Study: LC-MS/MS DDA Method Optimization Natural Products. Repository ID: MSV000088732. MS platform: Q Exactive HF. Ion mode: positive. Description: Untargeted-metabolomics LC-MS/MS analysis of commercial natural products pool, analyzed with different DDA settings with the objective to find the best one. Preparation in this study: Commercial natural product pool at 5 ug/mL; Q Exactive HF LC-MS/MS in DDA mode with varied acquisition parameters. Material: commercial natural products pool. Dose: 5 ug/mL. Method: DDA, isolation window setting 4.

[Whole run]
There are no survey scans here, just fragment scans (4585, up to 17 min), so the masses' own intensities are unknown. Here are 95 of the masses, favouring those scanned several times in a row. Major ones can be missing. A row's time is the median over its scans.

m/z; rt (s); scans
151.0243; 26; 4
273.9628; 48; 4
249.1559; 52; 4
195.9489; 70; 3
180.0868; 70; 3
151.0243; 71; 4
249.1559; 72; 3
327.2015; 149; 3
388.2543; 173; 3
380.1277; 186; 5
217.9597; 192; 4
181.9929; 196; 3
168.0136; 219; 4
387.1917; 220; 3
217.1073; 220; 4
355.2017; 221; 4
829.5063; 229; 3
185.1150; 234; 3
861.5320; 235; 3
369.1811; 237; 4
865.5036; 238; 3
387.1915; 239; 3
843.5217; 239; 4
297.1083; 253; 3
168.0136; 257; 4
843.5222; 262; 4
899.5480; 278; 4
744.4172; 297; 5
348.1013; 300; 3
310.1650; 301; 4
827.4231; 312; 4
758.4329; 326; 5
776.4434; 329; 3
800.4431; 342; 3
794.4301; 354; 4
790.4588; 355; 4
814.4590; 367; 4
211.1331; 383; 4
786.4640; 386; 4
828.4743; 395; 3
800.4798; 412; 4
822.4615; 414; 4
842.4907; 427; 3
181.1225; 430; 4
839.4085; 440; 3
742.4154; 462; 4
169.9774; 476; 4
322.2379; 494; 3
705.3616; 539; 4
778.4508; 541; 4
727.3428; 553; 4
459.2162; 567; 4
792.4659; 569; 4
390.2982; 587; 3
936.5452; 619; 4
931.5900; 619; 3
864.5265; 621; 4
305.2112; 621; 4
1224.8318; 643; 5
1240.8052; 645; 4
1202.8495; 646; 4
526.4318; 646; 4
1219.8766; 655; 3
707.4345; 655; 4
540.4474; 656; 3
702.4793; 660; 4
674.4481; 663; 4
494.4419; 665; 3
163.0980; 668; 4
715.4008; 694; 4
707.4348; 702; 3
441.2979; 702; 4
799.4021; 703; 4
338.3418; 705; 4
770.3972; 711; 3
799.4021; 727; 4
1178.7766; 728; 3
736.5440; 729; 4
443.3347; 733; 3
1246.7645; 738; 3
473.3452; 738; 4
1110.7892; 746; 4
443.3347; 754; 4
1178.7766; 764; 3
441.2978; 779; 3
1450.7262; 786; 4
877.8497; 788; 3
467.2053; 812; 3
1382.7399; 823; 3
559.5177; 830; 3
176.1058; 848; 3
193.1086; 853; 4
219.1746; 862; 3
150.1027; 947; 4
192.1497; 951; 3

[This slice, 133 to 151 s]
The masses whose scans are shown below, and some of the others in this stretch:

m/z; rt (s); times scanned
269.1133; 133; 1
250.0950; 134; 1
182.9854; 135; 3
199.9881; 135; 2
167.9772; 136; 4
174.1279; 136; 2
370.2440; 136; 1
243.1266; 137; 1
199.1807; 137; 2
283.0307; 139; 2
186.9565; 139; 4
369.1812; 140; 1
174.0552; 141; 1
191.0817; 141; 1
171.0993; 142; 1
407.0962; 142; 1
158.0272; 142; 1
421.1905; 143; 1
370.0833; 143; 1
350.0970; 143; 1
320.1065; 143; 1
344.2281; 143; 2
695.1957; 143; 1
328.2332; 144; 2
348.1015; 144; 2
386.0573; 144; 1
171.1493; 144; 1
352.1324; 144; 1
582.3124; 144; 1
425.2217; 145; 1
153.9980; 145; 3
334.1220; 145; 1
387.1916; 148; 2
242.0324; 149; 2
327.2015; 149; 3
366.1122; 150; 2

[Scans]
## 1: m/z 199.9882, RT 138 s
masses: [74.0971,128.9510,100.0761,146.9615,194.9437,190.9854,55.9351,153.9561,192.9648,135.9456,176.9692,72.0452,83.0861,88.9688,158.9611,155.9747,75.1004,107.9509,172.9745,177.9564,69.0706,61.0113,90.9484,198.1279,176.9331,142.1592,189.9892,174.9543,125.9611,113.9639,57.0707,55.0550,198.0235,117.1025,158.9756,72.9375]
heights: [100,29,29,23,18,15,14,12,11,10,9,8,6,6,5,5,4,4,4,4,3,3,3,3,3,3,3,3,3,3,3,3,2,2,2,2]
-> Reads as inorganic or metal-containing ion. Confidence 0.80.

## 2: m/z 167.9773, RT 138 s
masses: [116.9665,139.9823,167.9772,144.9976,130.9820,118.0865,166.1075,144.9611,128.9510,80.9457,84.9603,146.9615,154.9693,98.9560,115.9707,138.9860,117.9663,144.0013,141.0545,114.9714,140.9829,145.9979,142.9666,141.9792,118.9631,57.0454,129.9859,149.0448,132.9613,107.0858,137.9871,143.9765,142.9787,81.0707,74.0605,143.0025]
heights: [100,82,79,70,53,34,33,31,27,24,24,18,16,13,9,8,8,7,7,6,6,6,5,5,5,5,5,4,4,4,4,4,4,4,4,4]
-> Reads as inorganic or metal-containing ion. Confidence 0.80.

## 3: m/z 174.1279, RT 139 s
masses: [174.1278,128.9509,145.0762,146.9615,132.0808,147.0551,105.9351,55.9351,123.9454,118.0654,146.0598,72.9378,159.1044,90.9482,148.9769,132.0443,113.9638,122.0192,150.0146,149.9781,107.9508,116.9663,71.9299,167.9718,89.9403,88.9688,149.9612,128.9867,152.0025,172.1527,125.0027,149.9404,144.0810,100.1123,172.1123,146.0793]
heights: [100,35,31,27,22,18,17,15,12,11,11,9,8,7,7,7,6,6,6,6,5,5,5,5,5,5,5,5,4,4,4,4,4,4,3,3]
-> Neutral losses: C3H6 to 132.0808, C4H8 to 118.0654. Assigned product ions: 144.0810 C10H10N+, 132.0808 C9H10N+, 118.0654 C8H8N+. Best ion formula, uncertain: C12H16N+.

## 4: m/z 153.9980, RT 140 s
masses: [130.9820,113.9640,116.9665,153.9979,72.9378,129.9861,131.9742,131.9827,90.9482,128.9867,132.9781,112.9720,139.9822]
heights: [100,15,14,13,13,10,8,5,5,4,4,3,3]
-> Reads as inorganic or metal-containing ion. Confidence 0.80.

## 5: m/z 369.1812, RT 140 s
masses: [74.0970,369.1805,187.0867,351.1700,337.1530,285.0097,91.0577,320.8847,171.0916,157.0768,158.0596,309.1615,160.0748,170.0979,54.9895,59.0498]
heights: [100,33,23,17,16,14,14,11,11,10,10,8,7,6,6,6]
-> Assigned ions: 351.1700 C21H23N2O3+, 187.0867 C11H11N2O+, 74.0970 C4H12N+. C21H25N2O4+; most likely C21H24N2O4 as [M+H]+. No structure assigned. Confidence 0.94.
Chance of each structure for C21H24N2O4 [M+H]+:
0.22 Mitraphylline, COC(=O)C1=COC(C)C2CN3CCC4(C(=O)Nc5ccccc54)C3CC12
0.05 CC=C1CN2CCC3(O)C(=Nc4ccccc43)C2CC1C(=CO)C(=O)OC
0.04 18,19-dehydrocorynoxinic acid B, C=CC1CN2CCC3(C(=O)Nc4ccccc43)C2CC1C(=COC)C(=O)O
0.69 not listed

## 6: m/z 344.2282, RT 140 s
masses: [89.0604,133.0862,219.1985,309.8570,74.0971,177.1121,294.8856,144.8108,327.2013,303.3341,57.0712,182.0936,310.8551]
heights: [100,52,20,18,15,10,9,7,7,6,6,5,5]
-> Fragments: 133.0862 C6H13O3+, 89.0604 C4H9O2+. Best structure, with high confidence: heptaethylene glycol, OCCOCCOCCOCCOCCOCCOCCO (C14H30O8, [M+NH4]+). Confidence 0.90.
Chance of each structure for C14H30O8 [M+NH4]+:
0.90 heptaethylene glycol, OCCOCCOCCOCCOCCOCCOCCO
0.10 not listed

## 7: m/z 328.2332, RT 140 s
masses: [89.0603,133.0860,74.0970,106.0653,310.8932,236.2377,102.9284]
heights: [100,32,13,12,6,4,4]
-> C14H34NO7+; most likely C14H30O7 as [M+NH4]+. No structure assigned. Confidence 0.73.
Chance of each structure for C14H30O7 [M+NH4]+:
0.12 CCOCCOCCOCCOCCOCCOCCO
0.03 CC(C)(C)OOCCOCCOCCOCCOCCO (in silico)
0.85 not listed

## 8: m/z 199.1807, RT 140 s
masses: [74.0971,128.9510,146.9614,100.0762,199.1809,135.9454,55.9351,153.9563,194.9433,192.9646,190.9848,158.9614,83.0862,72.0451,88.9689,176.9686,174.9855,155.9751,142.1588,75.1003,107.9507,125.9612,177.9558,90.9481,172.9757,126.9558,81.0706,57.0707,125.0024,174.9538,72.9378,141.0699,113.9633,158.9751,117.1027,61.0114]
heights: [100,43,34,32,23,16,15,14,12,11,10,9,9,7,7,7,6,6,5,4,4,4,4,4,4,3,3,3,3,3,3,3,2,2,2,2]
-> The ion is C11H23N2O+. A better scan would help confirm this.

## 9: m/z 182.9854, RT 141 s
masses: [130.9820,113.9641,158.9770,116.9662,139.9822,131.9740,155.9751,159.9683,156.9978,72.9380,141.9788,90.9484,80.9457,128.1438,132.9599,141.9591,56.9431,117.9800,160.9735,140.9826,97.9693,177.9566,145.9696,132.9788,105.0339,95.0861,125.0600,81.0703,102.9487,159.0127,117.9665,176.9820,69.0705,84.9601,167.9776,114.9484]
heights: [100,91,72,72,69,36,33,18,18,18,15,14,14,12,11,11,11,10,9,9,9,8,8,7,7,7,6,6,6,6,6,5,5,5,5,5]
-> Reads as inorganic or metal-containing ion. Confidence 0.80.

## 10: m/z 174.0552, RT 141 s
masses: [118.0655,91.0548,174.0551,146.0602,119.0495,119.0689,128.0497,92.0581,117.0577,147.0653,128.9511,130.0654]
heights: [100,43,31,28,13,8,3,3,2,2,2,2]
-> The ion is C10H8NO2+. Confidence 1.00.

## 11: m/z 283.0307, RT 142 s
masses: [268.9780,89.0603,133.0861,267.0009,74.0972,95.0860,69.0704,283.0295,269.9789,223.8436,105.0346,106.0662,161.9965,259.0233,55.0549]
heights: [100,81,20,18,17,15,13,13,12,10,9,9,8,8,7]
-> Reads as inorganic or metal-containing ion. A better scan would help confirm this. Confidence 0.78.

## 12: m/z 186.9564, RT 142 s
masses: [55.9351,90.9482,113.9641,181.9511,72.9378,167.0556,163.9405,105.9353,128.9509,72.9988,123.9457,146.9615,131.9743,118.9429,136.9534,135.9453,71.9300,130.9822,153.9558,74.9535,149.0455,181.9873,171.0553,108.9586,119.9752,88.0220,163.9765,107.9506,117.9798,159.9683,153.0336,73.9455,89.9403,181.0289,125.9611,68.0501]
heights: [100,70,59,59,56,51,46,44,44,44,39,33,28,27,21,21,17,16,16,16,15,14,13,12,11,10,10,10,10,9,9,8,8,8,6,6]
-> Reads as inorganic or metal-containing ion. Confidence 0.80.

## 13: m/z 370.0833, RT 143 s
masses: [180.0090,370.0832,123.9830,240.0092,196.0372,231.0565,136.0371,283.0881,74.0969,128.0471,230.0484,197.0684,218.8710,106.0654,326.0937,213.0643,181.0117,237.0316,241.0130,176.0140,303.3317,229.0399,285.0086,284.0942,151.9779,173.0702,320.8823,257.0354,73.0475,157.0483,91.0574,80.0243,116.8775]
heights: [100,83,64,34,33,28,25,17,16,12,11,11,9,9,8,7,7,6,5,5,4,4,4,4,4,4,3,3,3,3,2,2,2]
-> Fragment formulas: 240.0092 C11H7NNaO2S+, 196.0372 C10H7NNaO2+, 136.0371 C5H7NNaO2+, 123.9830 C3H3NNaOS+. C16H17N3NaO4S+; most likely C16H17N3O4S as [M+Na]+. No structure assigned. Confidence 0.99.

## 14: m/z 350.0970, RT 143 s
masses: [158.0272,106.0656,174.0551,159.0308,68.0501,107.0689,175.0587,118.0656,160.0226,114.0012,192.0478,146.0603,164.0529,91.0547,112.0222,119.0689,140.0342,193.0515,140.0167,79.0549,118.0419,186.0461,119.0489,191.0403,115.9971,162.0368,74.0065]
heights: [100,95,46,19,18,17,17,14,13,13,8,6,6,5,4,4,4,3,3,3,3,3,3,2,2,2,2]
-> Fragment formulas: 174.0551 C10H8NO2+, 158.0272 C6H8NO2S+, 68.0501 C4H6N+. Best ion formula, uncertain: C16H17FN3O3S+. Confidence 0.71.

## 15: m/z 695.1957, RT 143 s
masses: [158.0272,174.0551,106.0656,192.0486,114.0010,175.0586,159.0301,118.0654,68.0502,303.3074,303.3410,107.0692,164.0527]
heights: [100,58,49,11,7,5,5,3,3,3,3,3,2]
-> Fragments: 174.0551 C10H8NO2+, 158.0272 C6H8NO2S+. The ion is C32H35N6O8S2+. Confidence 0.98. Likely class: Lactams.

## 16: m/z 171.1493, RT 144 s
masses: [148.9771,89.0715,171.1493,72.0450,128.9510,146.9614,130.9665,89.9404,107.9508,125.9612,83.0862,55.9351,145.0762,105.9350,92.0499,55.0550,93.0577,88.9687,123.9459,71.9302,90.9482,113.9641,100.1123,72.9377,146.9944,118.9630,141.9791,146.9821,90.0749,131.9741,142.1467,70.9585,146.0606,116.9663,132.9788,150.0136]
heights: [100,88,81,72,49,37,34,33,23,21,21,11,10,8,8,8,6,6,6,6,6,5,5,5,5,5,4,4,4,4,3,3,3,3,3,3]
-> Assigned ions: 89.0715 C3H9N2O+, 83.0862 C6H11+, 72.0450 C3H6NO+. Best ion formula, uncertain: C9H19N2O+.

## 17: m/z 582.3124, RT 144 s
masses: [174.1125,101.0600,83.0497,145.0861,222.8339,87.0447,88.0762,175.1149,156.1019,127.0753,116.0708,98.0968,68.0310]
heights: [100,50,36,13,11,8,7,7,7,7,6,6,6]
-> Fragment formulas: 174.1125 C8H16NO3+, 145.0861 C7H13O3+, 101.0600 C5H9O2+, 83.0497 C5H7O+. The ion is C26H48NO13+. Confidence 0.96.

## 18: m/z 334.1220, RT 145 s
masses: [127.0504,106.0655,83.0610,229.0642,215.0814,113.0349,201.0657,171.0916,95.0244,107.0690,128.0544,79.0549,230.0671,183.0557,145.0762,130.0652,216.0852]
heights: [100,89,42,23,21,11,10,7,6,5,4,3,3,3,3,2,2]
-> Fragments: 127.0504 C5H7N2O2+, 106.0655 C7H8N+, 83.0610 C4H7N2+. The ion is best explained as C16H20N3O3S+.

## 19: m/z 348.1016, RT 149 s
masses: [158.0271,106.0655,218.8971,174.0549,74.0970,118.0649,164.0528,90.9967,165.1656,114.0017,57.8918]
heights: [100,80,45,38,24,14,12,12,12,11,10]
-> Elutes with scan 13, and together they fit one molecule, C16H17N3O4S, as [M+Na]+ there and [M+H]+ here. So this ion is probably C16H18N3O4S+.

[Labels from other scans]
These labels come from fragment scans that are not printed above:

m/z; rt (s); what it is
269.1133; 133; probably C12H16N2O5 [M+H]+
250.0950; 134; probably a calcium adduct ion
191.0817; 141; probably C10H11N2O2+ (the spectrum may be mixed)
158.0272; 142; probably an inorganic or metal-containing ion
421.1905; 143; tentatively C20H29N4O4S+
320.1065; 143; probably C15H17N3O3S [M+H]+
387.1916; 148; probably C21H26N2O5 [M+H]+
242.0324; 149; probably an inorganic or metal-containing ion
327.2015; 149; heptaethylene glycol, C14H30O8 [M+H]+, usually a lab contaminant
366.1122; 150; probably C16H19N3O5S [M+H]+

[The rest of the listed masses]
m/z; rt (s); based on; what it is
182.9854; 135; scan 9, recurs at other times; probably an inorganic or metal-containing ion (perhaps background, or a peak's tail)
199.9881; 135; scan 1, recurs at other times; probably an inorganic or metal-containing ion (perhaps background, or a peak's tail)
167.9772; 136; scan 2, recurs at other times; probably an inorganic or metal-containing ion (perhaps background, or a peak's tail)
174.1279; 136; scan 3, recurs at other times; tentatively C12H16N+ (perhaps background, or a peak's tail)
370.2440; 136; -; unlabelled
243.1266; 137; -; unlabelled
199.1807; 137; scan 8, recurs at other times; probably C11H23N2O+ (perhaps background, or a peak's tail)
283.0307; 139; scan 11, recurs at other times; probably an inorganic or metal-containing ion (perhaps background, or a peak's tail)
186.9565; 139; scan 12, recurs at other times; probably an inorganic or metal-containing ion (perhaps background, or a peak's tail)
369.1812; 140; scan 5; probably C21H24N2O4 [M+H]+
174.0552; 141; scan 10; C10H8NO2+
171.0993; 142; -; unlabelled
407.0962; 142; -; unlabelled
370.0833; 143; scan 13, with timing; probably [M+Na]+ of the molecule that gives 348.1015 (C16H17N3O4S)
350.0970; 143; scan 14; tentatively C16H17FN3O3S+
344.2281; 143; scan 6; heptaethylene glycol, C14H30O8 [M+NH4]+, usually a lab contaminant
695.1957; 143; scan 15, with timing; probably [2M+H]+ of the molecule that gives 348.1015 (C16H17N3O4S)
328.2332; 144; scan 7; probably C14H30O7 [M+NH4]+
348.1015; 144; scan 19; probably C16H17N3O4S [M+H]+
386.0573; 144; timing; probably [M+K]+ of the molecule that gives 348.1015 (C16H17N3O4S)
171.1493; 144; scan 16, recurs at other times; tentatively C9H19N2O+ (perhaps background, or a peak's tail)
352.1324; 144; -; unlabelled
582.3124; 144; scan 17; C26H48NO13+
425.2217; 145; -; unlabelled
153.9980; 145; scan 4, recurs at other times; probably an inorganic or metal-containing ion (perhaps background, or a peak's tail)
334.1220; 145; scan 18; C16H20N3O3S+

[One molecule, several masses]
- At 144 s, 4 masses probably come from one molecule, C16H17N3O4S: 348.1015 [M+H]+, 370.0833 [M+Na]+, 386.0573 [M+K]+ and 695.1957 [2M+H]+.